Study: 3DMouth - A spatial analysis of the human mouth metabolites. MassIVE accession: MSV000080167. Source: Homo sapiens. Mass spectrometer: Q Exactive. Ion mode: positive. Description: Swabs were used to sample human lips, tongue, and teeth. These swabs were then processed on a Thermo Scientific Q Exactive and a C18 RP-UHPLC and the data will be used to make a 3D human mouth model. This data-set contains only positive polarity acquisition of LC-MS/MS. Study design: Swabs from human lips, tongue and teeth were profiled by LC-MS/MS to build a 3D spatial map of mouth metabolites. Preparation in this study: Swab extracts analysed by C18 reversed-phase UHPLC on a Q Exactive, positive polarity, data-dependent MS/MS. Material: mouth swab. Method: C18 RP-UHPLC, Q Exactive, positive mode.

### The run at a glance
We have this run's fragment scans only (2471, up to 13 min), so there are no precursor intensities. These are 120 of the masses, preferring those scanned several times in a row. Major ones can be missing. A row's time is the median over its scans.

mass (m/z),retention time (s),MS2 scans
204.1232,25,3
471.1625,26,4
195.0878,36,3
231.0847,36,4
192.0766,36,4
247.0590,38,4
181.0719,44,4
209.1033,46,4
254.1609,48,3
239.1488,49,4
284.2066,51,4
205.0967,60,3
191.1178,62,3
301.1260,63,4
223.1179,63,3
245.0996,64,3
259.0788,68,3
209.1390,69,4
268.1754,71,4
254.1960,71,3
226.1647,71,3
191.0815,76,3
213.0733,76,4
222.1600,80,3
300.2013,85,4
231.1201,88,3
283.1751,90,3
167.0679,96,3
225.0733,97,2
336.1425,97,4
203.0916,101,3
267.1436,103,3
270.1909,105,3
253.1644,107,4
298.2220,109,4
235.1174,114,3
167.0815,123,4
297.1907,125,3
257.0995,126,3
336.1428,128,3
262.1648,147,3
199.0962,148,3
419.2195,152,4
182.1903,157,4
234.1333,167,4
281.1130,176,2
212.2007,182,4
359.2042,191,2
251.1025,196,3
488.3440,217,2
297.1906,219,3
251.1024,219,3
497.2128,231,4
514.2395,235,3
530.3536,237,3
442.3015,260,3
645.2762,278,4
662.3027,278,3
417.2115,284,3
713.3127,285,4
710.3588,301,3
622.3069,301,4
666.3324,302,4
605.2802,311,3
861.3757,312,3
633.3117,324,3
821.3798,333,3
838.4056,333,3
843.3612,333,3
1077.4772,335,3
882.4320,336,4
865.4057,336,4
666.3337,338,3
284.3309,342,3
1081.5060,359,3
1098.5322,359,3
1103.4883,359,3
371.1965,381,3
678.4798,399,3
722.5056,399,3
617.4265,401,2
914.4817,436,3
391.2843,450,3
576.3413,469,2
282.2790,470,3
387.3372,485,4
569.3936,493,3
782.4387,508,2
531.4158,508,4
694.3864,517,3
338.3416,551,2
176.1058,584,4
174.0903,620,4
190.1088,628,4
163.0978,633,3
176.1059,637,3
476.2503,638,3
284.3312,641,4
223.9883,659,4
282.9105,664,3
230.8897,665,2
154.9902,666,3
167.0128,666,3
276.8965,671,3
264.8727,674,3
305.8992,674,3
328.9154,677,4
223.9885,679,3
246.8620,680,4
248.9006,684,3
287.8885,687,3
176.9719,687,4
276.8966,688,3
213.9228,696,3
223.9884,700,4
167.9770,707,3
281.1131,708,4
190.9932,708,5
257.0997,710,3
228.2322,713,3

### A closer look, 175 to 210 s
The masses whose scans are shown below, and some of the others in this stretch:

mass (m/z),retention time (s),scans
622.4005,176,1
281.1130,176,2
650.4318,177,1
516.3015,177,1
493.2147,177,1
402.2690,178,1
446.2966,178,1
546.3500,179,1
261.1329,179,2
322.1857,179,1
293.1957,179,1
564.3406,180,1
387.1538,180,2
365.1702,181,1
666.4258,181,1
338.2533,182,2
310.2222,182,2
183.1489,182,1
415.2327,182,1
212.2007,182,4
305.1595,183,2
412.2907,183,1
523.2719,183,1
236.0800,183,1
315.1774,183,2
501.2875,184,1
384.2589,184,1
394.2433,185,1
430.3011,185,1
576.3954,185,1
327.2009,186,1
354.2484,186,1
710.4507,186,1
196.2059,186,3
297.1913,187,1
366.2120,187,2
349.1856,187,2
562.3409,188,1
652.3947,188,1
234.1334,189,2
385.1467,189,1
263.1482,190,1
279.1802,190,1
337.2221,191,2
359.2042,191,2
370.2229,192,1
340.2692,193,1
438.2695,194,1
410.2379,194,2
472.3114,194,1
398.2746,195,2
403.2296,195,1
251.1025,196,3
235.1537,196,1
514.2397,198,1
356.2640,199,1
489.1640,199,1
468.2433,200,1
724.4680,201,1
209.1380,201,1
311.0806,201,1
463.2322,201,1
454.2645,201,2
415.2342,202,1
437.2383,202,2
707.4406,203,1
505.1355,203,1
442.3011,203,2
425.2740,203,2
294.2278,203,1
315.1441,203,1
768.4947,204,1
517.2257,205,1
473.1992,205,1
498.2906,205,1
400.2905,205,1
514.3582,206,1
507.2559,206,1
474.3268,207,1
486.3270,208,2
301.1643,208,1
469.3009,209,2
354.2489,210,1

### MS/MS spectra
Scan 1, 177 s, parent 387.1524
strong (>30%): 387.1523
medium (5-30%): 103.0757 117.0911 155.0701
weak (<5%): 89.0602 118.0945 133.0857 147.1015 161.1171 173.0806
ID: Tentative composition C18H24N2NaO6+. Another ion of the same compound would help confirm this. Confidence 0.66.
Peaks:
- 89.0602 = C4H9O2+
- 103.0757 = C5H11O2+
- 117.0911 = C6H13O2+
- 147.1015 = C7H15O3+
- 161.1171 = C8H17O3+
- 173.0806 = C8H13O4+
- 387.1523 = C18H24N2NaO6+ precursor

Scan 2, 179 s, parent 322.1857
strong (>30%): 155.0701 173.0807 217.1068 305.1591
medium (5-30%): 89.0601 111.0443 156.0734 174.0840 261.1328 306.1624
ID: [M+NH4]+ of C14H24O7; best candidate, uncertain: 1,4,7,10,13-pentaoxacyclononadecane-14,19-dione, O=C1CCCCC(=O)OCCOCCOCCOCCO1. Confidence 0.52.
Peaks:
- 89.0601 = C4H9O2+
- 111.0443 = C6H7O2+
- 173.0807 = C8H13O4+
- 217.1068 = C10H17O5+
- 261.1328 = C12H21O6+
- 305.1591 = C14H25O7+
Possible structures for C14H24O7 [M+NH4]+ (probability):
- 1,4,7,10,13-pentaoxacyclononadecane-14,19-dione, O=C1CCCCC(=O)OCCOCCOCCOCCO1, p=52%
- none of these, p=48%

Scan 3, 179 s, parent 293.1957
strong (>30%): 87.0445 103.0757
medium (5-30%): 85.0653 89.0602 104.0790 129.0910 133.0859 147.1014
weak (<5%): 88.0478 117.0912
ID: Ion formula C14H29O6+; adduct and structure open. Confidence 0.99.
Peaks:
- 85.0653 = C5H9O+
- 87.0445 = C4H7O2+
- 89.0602 = C4H9O2+
- 103.0757 = C5H11O2+
- 129.0910 = C7H13O2+
- 147.1014 = C7H15O3+

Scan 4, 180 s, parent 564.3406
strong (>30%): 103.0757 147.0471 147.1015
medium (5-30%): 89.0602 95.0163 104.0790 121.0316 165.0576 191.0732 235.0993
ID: Tentative composition C24H54NO11S+. Confidence 0.86.
Peaks:
- 89.0602 = C4H9O2+
- 95.0163 = C2H7O2S+
- 103.0757 = C5H11O2+
- 121.0316 = C4H9O2S+
- 147.0471 = C6H11O2S+
- 147.1015 = C7H15O3+

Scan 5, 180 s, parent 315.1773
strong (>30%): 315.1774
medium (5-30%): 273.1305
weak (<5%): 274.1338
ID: Tentative composition C14H28NaO6+. Confidence 0.54.
Peaks:
- 273.1305 = C11H22NaO6+
- 315.1774 = C14H28NaO6+ precursor

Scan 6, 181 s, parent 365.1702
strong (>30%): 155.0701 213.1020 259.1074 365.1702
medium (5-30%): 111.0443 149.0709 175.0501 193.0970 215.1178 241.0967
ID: Ion C18H25N2O6+, likely [M+H]+ of C18H24N2O6; structure open. Confidence 0.89.
Peaks:
- 111.0443 = C6H7O2+
- 149.0709 = C8H9N2O+
- 175.0501 = C9H7N2O2+
- 193.0970 = C10H13N2O2+
- 213.1020 = C13H13N2O+
- 215.1178 = C13H15N2O+
- 259.1074 = C14H15N2O3+
- 365.1702 = C18H25N2O6+ precursor

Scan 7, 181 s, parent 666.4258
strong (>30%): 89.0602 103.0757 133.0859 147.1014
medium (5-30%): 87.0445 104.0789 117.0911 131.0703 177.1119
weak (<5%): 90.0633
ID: Likely COCCOCCOCCOCCOCCOCCOCCOCCOCCOCCOCCOCCOCCOCCO (C29H60O15, [M+NH4]+). Confidence 0.72.
Peaks:
- 87.0445 = C4H7O2+
- 89.0602 = C4H9O2+
- 103.0757 = C5H11O2+
- 117.0911 = C6H13O2+
- 131.0703 = C6H11O3+
- 147.1014 = C7H15O3+
- 177.1119 = C8H17O4+
Possible structures for C29H60O15 [M+NH4]+ (probability):
- COCCOCCOCCOCCOCCOCCOCCOCCOCCOCCOCCOCCOCCOCCO, p=72%
- none of these, p=28%

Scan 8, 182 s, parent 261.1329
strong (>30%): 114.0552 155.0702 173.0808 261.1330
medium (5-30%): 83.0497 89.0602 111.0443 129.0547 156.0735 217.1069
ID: [M+H]+ of C12H20O6; best candidate, uncertain: 1,4,7,10-tetraoxacyclohexadecane-11,16-dione, O=C1CCCCC(=O)OCCOCCOCCO1. Confidence 0.54.
Peaks:
- 83.0497 = C5H7O+
- 89.0602 = C4H9O2+
- 111.0443 = C6H7O2+
- 129.0547 = C6H9O3+
- 173.0808 = C8H13O4+
- 217.1069 = C10H17O5+
- 261.1330 = C12H21O6+ precursor
Possible structures for C12H20O6 [M+H]+ (probability):
- 1,4,7,10-tetraoxacyclohexadecane-11,16-dione, O=C1CCCCC(=O)OCCOCCOCCO1, p=54%
- none of these, p=46%

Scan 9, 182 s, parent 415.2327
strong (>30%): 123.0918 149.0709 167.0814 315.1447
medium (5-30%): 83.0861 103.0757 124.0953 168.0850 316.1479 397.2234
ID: Tentative composition C22H31N4O4+. Confidence 0.78.
Peaks:
- 83.0861 = C6H11+
- 103.0757 = C5H11O2+
- 123.0918 = C7H11N2+
- 149.0709 = C8H9N2O+
- 167.0814 = C8H11N2O2+
- 315.1447 = C16H19N4O3+
- 397.2234 = C22H29N4O3+

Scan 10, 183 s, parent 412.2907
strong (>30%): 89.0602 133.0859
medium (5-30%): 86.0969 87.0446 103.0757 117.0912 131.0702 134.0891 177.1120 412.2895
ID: Tentative composition C19H42NO8+. Confidence 0.76.
Peaks:
- 87.0446 = C4H7O2+
- 89.0602 = C4H9O2+
- 103.0757 = C5H11O2+
- 117.0912 = C6H13O2+
- 131.0702 = C6H11O3+
- 177.1120 = C8H17O4+
- 412.2895 = C19H42NO8+ precursor

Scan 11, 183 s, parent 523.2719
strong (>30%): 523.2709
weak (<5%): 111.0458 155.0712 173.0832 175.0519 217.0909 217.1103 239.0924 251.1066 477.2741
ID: Ion formula C22H44NaO12+; adduct and structure open. Another ion of the same compound would help confirm this.

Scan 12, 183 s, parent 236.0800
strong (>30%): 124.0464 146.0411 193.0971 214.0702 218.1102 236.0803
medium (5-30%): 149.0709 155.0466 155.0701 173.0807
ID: No annotation.

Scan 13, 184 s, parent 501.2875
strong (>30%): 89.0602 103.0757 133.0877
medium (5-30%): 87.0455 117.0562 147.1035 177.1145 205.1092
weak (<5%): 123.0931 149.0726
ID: Small ions: 103.0757 C5H11O2+, 89.0602 C4H9O2+. Possible markers: 89.0602 (polyethylene glycol unit).

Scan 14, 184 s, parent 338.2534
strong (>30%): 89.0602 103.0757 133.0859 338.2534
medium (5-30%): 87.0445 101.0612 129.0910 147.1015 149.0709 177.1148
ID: Tentative composition C16H36NO6+. Confidence 0.72.
Peaks:
- 87.0445 = C4H7O2+
- 89.0602 = C4H9O2+
- 103.0757 = C5H11O2+
- 129.0910 = C7H13O2+
- 147.1015 = C7H15O3+
- 177.1148 = C11H15NO+•
- 338.2534 = C16H36NO6+ precursor

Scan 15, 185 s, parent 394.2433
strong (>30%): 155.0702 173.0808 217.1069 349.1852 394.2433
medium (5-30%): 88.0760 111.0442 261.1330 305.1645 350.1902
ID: Tentative composition C18H36NO8+. This scan alone may not settle the call. Confidence 0.79.
Peaks:
- 88.0760 = C4H10NO+
- 111.0442 = C6H7O2+
- 173.0808 = C8H13O4+
- 217.1069 = C10H17O5+
- 261.1330 = C12H21O6+
- 349.1852 = C16H29O8+
- 394.2433 = C18H36NO8+ precursor

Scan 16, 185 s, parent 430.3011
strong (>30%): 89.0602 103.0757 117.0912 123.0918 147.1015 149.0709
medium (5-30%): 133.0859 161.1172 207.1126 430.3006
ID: Ion C19H44NO9+, likely [M+NH4]+ of C19H40O9; structure open. Confidence 0.77.
Peaks:
- 89.0602 = C4H9O2+
- 103.0757 = C5H11O2+
- 117.0912 = C6H13O2+
- 147.1015 = C7H15O3+
- 161.1172 = C8H17O3+
- 430.3006 = C19H44NO9+ precursor

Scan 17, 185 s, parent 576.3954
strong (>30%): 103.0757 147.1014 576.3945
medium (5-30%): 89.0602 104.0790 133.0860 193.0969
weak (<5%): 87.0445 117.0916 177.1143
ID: Ion C26H58NO12+, likely [M+NH4]+ of C26H54O12; structure open. Confidence 0.76. Class: Organooxygen compounds.
Peaks:
- 87.0445 = C4H7O2+
- 89.0602 = C4H9O2+
- 103.0757 = C5H11O2+
- 117.0916 = C6H13O2+
- 147.1014 = C7H15O3+
- 576.3945 = C26H58NO12+ precursor
Possible structures for C26H54O12 [M+NH4]+ (probability):
- COCCOCCOCCOCCOCCOCCOCCOCCOCCOCCOCCOC(C)C, p=47%
- CCCOCCOCCOCCOCCOCCOCCOCCOCCOCCOCCOCCOC, p=10%
- CCOCCOCCOCCOCCOCCOCCOCCOCCOCCOCCOCCOCC, p=3%
- none of these, p=40%

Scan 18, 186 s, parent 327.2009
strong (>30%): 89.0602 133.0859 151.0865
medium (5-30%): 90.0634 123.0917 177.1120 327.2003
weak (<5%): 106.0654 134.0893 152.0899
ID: Likely heptaethylene glycol, OCCOCCOCCOCCOCCOCCOCCO (C14H30O8, [M+H]+). Confidence 0.84. Class: Organooxygen compounds.
Peaks:
- 89.0602 = C4H9O2+
- 177.1120 = C8H17O4+
- 327.2003 = C14H31O8+ precursor
Possible structures for C14H30O8 [M+H]+ (probability):
- heptaethylene glycol, OCCOCCOCCOCCOCCOCCOCCO, p=84%
- none of these, p=16%

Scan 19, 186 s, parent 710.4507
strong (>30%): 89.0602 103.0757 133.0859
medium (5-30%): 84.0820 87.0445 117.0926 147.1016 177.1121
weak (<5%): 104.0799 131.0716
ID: [M+NH4]+ of C31H64O16; best candidate, uncertain: COCCOCCOCCOCCOCCOCCOCCOCCOCCOCCOCCOCCOCCOCCOCCO. Confidence 0.62.
Peaks:
- 87.0445 = C4H7O2+
- 89.0602 = C4H9O2+
- 103.0757 = C5H11O2+
- 147.1016 = C7H15O3+
- 177.1121 = C8H17O4+
Possible structures for C31H64O16 [M+NH4]+ (probability):
- COCCOCCOCCOCCOCCOCCOCCOCCOCCOCCOCCOCCOCCOCCOCCO, p=62%
- none of these, p=38%

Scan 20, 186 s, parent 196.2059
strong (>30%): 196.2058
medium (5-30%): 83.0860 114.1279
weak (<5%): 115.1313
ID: Likely N,N-Dicyclohexylmethylamine, CN(C1CCCCC1)C1CCCCC1 (C13H25N, [M+H]+). Confidence 0.88.
Peaks:
- 83.0860 = C6H11+
- 114.1279 = C7H16N+
- 196.2058 = C13H26N+ precursor
Possible structures for C13H25N [M+H]+ (probability):
- N,N-Dicyclohexylmethylamine, CN(C1CCCCC1)C1CCCCC1, p=88%
- N-hept-6-enylcyclohexanamine, C=CCCCCCNC1CCCCC1, p=5%
- none of these, p=7%

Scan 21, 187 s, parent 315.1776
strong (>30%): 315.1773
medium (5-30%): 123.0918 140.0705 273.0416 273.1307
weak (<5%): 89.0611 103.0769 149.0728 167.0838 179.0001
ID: Ion formula C14H28NaO6+; adduct and structure open. Another ion of the same compound would help confirm this.

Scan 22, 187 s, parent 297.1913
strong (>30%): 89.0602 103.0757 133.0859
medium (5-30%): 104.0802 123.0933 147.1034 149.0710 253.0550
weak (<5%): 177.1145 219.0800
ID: [M+H]+ of C13H28O7; best candidate, uncertain: hexaethylene glycol monomethyl ether, COCCOCCOCCOCCOCCOCCO. This scan alone may not settle the call. Confidence 0.61.
Peaks:
- 89.0602 = C4H9O2+
- 103.0757 = C5H11O2+
Possible structures for C13H28O7 [M+H]+ (probability):
- hexaethylene glycol monomethyl ether, COCCOCCOCCOCCOCCOCCO, p=61%
- none of these, p=39%

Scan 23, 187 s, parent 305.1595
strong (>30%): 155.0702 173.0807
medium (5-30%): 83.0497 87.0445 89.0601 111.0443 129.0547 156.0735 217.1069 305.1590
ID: Elutes with scan 2, and the two masses fit one molecule, C14H24O7, as [M+NH4]+ there and [M+H]+ here. The ion is then C14H25O7+.
Peaks:
- 83.0497 = C5H7O+
- 87.0445 = C4H7O2+
- 89.0601 = C4H9O2+
- 111.0443 = C6H7O2+
- 129.0547 = C6H9O3+
- 173.0807 = C8H13O4+
- 217.1069 = C10H17O5+
- 305.1590 = C14H25O7+ precursor
Possible structures (probability):
- 1,4,7,10,13-pentaoxacyclononadecane-14,19-dione, O=C1CCCCC(=O)OCCOCCOCCOCCO1 as [M+H]+, p=37%
- bis[2-(2-hydroxyethoxy)ethyl] hexanedioate, O=C(CCCCC(=O)OCCOCCO)OCCOCCO as [M+H-H2O]+, p=8%
- none of these, p=55%

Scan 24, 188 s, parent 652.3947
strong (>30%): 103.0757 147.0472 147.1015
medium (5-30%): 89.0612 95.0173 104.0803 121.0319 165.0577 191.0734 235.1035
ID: Tentative composition C28H62NO13S+. Confidence 0.53.
Peaks:
- 95.0173 = C2H7O2S+
- 103.0757 = C5H11O2+
- 121.0319 = C4H9O2S+
- 147.0472 = C6H11O2S+
- 147.1015 = C7H15O3+

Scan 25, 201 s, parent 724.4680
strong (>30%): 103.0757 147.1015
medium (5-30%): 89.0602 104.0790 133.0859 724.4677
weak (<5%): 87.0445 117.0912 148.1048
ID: [M+NH4]+ of C32H66O16; best candidate, uncertain: COCCOCCOCCOCCOCCOCCOCCOCCOCCOCCOCCOCCOCCOCCOCCOC. Confidence 0.67. Class: Organooxygen compounds.
Peaks:
- 89.0602 = C4H9O2+
- 103.0757 = C5H11O2+
- 117.0912 = C6H13O2+
- 147.1015 = C7H15O3+
- 724.4677 = C32H70NO16+ precursor
Possible structures for C32H66O16 [M+NH4]+ (probability):
- COCCOCCOCCOCCOCCOCCOCCOCCOCCOCCOCCOCCOCCOCCOCCOC, p=67%
- none of these, p=33%

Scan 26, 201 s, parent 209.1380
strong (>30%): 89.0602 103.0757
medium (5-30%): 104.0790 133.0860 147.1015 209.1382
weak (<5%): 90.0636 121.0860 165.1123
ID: [M+H]+ of C9H20O5; a weak lead is COCCOCCOCCOCCO or something close to it. Confidence 0.53.
Peaks:
- 89.0602 = C4H9O2+
- 103.0757 = C5H11O2+
- 147.1015 = C7H15O3+
- 209.1382 = C9H21O5+ precursor
Possible structures for C9H20O5 [M+H]+ (probability):
- COCCOCCOCCOCCO, p=50%
- none of these, p=50%

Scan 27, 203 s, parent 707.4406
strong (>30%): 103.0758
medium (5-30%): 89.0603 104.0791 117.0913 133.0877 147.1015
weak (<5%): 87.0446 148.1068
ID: Comes out with scan 25, and the two masses fit one molecule, C32H66O16, as [M+NH4]+ there and [M+H]+ here. The ion is then C32H67O16+.
Peaks:
- 89.0603 = C4H9O2+
- 103.0758 = C5H11O2+
- 117.0913 = C6H13O2+
- 147.1015 = C7H15O3+
Possible structures for C32H66O16 [M+H]+ (probability):
- COCCOCCOCCOCCOCCOCCOCCOCCOCCOCCOCCOCCOCCOCCOCCOC, p=46%
- none of these, p=54%

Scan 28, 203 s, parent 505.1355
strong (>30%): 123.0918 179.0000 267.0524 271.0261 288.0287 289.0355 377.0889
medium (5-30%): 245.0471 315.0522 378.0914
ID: Small ions: 123.0918 C7H11N2+.

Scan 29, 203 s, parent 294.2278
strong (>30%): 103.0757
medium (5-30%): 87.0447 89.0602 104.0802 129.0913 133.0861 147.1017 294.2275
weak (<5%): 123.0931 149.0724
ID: Tentative composition C14H32NO5+. Confidence 0.77.
Peaks:
- 87.0447 = C4H7O2+
- 89.0602 = C4H9O2+
- 103.0757 = C5H11O2+
- 129.0913 = C7H13O2+
- 147.1017 = C7H15O3+
- 294.2275 = C14H32NO5+ precursor

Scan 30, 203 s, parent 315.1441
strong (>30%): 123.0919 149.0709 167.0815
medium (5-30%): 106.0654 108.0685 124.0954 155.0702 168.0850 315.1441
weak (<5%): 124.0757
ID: Tentative composition C15H23O7+. Another ion of the same compound would help confirm this. Some main peaks are unassigned, so the spectrum may be mixed.

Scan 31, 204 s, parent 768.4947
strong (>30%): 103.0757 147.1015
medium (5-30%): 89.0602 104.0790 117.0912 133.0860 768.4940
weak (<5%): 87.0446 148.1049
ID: [M+NH4]+ of C34H70O17; best candidate, uncertain: COCCOCCOCCOCCOCCOCCOCCOCCOCCOCCOCCOCCOCCOCCOCCOCCOC. Confidence 0.64.
Peaks:
- 89.0602 = C4H9O2+
- 103.0757 = C5H11O2+
- 117.0912 = C6H13O2+
- 147.1015 = C7H15O3+
- 768.4940 = C34H74NO17+ precursor
Possible structures for C34H70O17 [M+NH4]+ (probability):
- COCCOCCOCCOCCOCCOCCOCCOCCOCCOCCOCCOCCOCCOCCOCCOCCOC, p=64%
- none of these, p=36%

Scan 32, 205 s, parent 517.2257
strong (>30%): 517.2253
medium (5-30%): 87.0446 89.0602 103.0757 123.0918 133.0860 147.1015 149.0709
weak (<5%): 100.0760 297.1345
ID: Small ions: 123.0918 C7H11N2+, 103.0757 C5H11O2+, 100.0760 C5H10NO+, 89.0602 C4H9O2+, 87.0446 C4H7O2+. Possible markers: 89.0602 (polyethylene glycol unit).

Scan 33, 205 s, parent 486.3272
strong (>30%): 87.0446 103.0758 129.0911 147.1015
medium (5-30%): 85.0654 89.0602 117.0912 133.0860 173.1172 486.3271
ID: [M+NH4]+ of C22H44O10; best candidate, uncertain: C=CCOCCOCCOCCOCCOCCOCCOCCOCCOCCOC. Confidence 0.61.
Peaks:
- 85.0654 = C5H9O+
- 87.0446 = C4H7O2+
- 89.0602 = C4H9O2+
- 103.0758 = C5H11O2+
- 117.0912 = C6H13O2+
- 129.0911 = C7H13O2+
- 147.1015 = C7H15O3+
- 173.1172 = C9H17O3+
- 486.3271 = C22H48NO10+ precursor
Possible structures for C22H44O10 [M+NH4]+ (probability):
- C=CCOCCOCCOCCOCCOCCOCCOCCOCCOCCOC, p=61%
- none of these, p=39%

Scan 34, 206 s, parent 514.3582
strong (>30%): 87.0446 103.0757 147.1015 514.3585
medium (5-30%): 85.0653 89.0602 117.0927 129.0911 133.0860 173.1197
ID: Small ions: 103.0757 C5H11O2+, 89.0602 C4H9O2+, 87.0446 C4H7O2+, 85.0653 C5H9O+. Possible markers: 89.0602 (polyethylene glycol unit).

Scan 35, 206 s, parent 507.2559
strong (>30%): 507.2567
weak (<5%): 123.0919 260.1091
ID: Appears at about the same time as scan 33, and the two masses fit one molecule, C22H44O10, as [M+NH4]+ there and [M+K]+ here. That would make the ion C22H44KO10+.

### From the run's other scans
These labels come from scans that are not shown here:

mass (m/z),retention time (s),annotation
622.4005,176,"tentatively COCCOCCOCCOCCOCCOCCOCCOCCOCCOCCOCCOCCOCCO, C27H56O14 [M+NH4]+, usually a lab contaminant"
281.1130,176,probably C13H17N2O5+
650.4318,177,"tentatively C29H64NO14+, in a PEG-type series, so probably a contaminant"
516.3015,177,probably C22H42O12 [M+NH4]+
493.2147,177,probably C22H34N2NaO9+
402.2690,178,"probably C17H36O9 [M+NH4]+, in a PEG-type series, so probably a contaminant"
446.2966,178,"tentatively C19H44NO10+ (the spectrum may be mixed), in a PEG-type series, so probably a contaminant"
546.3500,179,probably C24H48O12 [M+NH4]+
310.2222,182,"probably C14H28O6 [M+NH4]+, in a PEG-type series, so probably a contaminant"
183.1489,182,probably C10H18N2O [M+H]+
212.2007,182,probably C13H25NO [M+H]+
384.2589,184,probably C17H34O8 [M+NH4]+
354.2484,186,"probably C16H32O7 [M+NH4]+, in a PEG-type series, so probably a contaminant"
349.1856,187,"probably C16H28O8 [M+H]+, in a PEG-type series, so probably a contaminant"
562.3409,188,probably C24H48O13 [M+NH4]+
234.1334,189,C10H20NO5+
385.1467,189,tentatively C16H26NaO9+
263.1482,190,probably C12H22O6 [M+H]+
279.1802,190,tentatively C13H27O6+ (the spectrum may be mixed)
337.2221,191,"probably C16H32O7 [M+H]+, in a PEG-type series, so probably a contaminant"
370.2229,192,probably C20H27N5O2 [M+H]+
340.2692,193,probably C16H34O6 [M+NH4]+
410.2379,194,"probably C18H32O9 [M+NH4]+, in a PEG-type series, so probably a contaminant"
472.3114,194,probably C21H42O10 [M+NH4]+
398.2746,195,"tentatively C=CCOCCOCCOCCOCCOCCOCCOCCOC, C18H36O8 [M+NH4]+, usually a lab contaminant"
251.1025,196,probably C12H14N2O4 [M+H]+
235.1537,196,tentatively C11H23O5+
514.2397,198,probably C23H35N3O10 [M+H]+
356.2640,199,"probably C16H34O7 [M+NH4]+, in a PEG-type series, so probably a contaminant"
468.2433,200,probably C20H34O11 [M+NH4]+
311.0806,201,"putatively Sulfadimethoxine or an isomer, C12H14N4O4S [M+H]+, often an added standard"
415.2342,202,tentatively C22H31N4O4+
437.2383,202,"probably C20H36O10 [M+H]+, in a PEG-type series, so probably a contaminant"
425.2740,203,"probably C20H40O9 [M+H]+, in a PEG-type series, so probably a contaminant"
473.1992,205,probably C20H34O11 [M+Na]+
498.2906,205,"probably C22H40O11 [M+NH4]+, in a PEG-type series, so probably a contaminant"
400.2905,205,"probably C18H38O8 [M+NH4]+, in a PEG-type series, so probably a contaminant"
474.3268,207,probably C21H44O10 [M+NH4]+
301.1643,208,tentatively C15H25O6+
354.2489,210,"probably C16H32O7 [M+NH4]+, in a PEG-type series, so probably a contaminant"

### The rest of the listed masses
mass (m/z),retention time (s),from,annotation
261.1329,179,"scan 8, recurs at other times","tentatively 1,4,7,10-tetraoxacyclohexadecane-11,16-dione, C12H20O6 [M+H]+, usually a lab contaminant (perhaps background, or a peak's tail)"
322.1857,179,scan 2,"tentatively 1,4,7,10,13-pentaoxacyclononadecane-14,19-dione, C14H24O7 [M+NH4]+, usually a lab contaminant"
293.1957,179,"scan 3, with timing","probably [M+H]+ of the molecule that gives 310.2222 (C14H28O6), in a PEG-type series, so probably a contaminant"
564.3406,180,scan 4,tentatively C24H54NO11S+
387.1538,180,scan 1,tentatively C18H24N2NaO6+
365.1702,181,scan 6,probably C18H24N2O6 [M+H]+
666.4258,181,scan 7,"likely COCCOCCOCCOCCOCCOCCOCCOCCOCCOCCOCCOCCOCCOCCO, C29H60O15 [M+NH4]+, usually a lab contaminant"
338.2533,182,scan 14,"tentatively C16H36NO6+, in a PEG-type series, so probably a contaminant"
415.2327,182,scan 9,tentatively C22H31N4O4+
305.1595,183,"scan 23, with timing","probably [M+H]+ of the molecule that gives 322.1857 (C14H24O7), usually a lab contaminant"
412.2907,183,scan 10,tentatively C19H42NO8+
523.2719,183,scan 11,probably C22H44NaO12+
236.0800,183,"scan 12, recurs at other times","unknown (perhaps background, or a peak's tail)"
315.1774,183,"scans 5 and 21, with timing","probably [M+Na]+ of the molecule that gives 310.2222 (C14H28O6), in a PEG-type series, so probably a contaminant"
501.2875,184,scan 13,unknown
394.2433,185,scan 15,"tentatively C18H36NO8+, in a PEG-type series, so probably a contaminant"
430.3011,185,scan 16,probably C19H40O9 [M+NH4]+
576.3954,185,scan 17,probably C26H54O12 [M+NH4]+
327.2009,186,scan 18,"likely heptaethylene glycol, C14H30O8 [M+H]+, usually a lab contaminant"
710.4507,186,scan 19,"tentatively COCCOCCOCCOCCOCCOCCOCCOCCOCCOCCOCCOCCOCCOCCOCCO, C31H64O16 [M+NH4]+, usually a lab contaminant"
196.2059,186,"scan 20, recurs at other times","likely N,N-Dicyclohexylmethylamine, C13H25N [M+H]+, usually a lab contaminant (perhaps background, or a peak's tail)"
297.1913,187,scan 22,"tentatively hexaethylene glycol monomethyl ether, C13H28O7 [M+H]+, usually a lab contaminant"
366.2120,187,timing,"probably [M+NH4]+ of the molecule that gives 349.1856 (C16H28O8), in a PEG-type series, so probably a contaminant"
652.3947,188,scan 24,tentatively C28H62NO13S+
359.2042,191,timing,"probably [M+Na]+ of the molecule that gives 337.2221 (C16H32O7), in a PEG-type series, so probably a contaminant"
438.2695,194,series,"likely an ethoxylated polymer, in a series with steps of C2H4O"
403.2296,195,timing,"probably [M+Na]+ of the molecule that gives 398.2746 (tentatively C=CCOCCOCCOCCOCCOCCOCCOCCOC), usually a lab contaminant"
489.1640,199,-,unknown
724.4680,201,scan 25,"tentatively COCCOCCOCCOCCOCCOCCOCCOCCOCCOCCOCCOCCOCCOCCOCCOC, C32H66O16 [M+NH4]+, usually a lab contaminant"
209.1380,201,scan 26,"tentatively COCCOCCOCCOCCO or an isomer, C9H20O5 [M+H]+, usually a lab contaminant"
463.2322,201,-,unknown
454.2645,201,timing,"probably [M+NH4]+ of the molecule that gives 437.2383 (C20H36O10), in a PEG-type series, so probably a contaminant"
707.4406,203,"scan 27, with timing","probably [M+H]+ of the molecule that gives 724.4680 (C32H66O16), usually a lab contaminant"
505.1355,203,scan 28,unknown
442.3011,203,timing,"probably [M+NH4]+ of the molecule that gives 425.2740 (C20H40O9), in a PEG-type series, so probably a contaminant"
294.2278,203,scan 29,"tentatively C14H32NO5+, in a PEG-type series, so probably a contaminant"
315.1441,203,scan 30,tentatively C15H23O7+ (the spectrum may be mixed)
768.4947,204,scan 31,"tentatively COCCOCCOCCOCCOCCOCCOCCOCCOCCOCCOCCOCCOCCOCCOCCOCCOC, C34H70O17 [M+NH4]+, usually a lab contaminant"
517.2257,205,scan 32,unknown
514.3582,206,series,"likely an ethoxylated polymer, in a series with steps of C2H4O"
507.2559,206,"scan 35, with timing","probably [M+K]+ of the molecule that gives 486.3270 (tentatively C=CCOCCOCCOCCOCCOCCOCCOCCOCCOCCOC), usually a lab contaminant"
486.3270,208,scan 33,"tentatively C=CCOCCOCCOCCOCCOCCOCCOCCOCCOCCOC, C22H44O10 [M+NH4]+, usually a lab contaminant"
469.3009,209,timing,"probably [M+H]+ of the molecule that gives 486.3270 (tentatively C=CCOCCOCCOCCOCCOCCOCCOCCOCCOCCOC), usually a lab contaminant"

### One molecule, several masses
- At 179 s, 2 masses probably come from one molecule, tentatively 1,4,7,10,13-pentaoxacyclononadecane-14,19-dione (C14H24O7), usually a lab contaminant: 322.1857 [M+NH4]+ and 305.1595 [M+H]+.
- At 182 s, 3 masses probably come from one molecule, C14H28O6, in a PEG-type series, so probably a contaminant: 310.2222 [M+NH4]+, 293.1957 [M+H]+ and 315.1774 [M+Na]+.
- At 187 s, 2 masses probably come from one molecule, C16H28O8, in a PEG-type series, so probably a contaminant: 349.1856 [M+H]+ and 366.2120 [M+NH4]+.
- At 191 s, 2 masses probably come from one molecule, C16H32O7, in a PEG-type series, so probably a contaminant: 337.2221 [M+H]+ and 359.2042 [M+Na]+.
- At 195 s, 2 masses probably come from one molecule, tentatively C=CCOCCOCCOCCOCCOCCOCCOCCOC (C18H36O8), usually a lab contaminant: 398.2746 [M+NH4]+ and 403.2296 [M+Na]+.
- At 201 s, 2 masses probably come from one molecule, tentatively COCCOCCOCCOCCOCCOCCOCCOCCOCCOCCOCCOCCOCCOCCOCCOC (C32H66O16), usually a lab contaminant: 724.4680 [M+NH4]+ and 707.4406 [M+H]+.
- At 202 s, 2 masses probably come from one molecule, C20H36O10, in a PEG-type series, so probably a contaminant: 437.2383 [M+H]+ and 454.2645 [M+NH4]+.
- At 203 s, 2 masses probably come from one molecule, C20H40O9, in a PEG-type series, so probably a contaminant: 425.2740 [M+H]+ and 442.3011 [M+NH4]+.
- At 208 s, 3 masses probably come from one molecule, tentatively C=CCOCCOCCOCCOCCOCCOCCOCCOCCOCCOC (C22H44O10), usually a lab contaminant: 486.3270 [M+NH4]+, 469.3009 [M+H]+ and 507.2559 [M+K]+.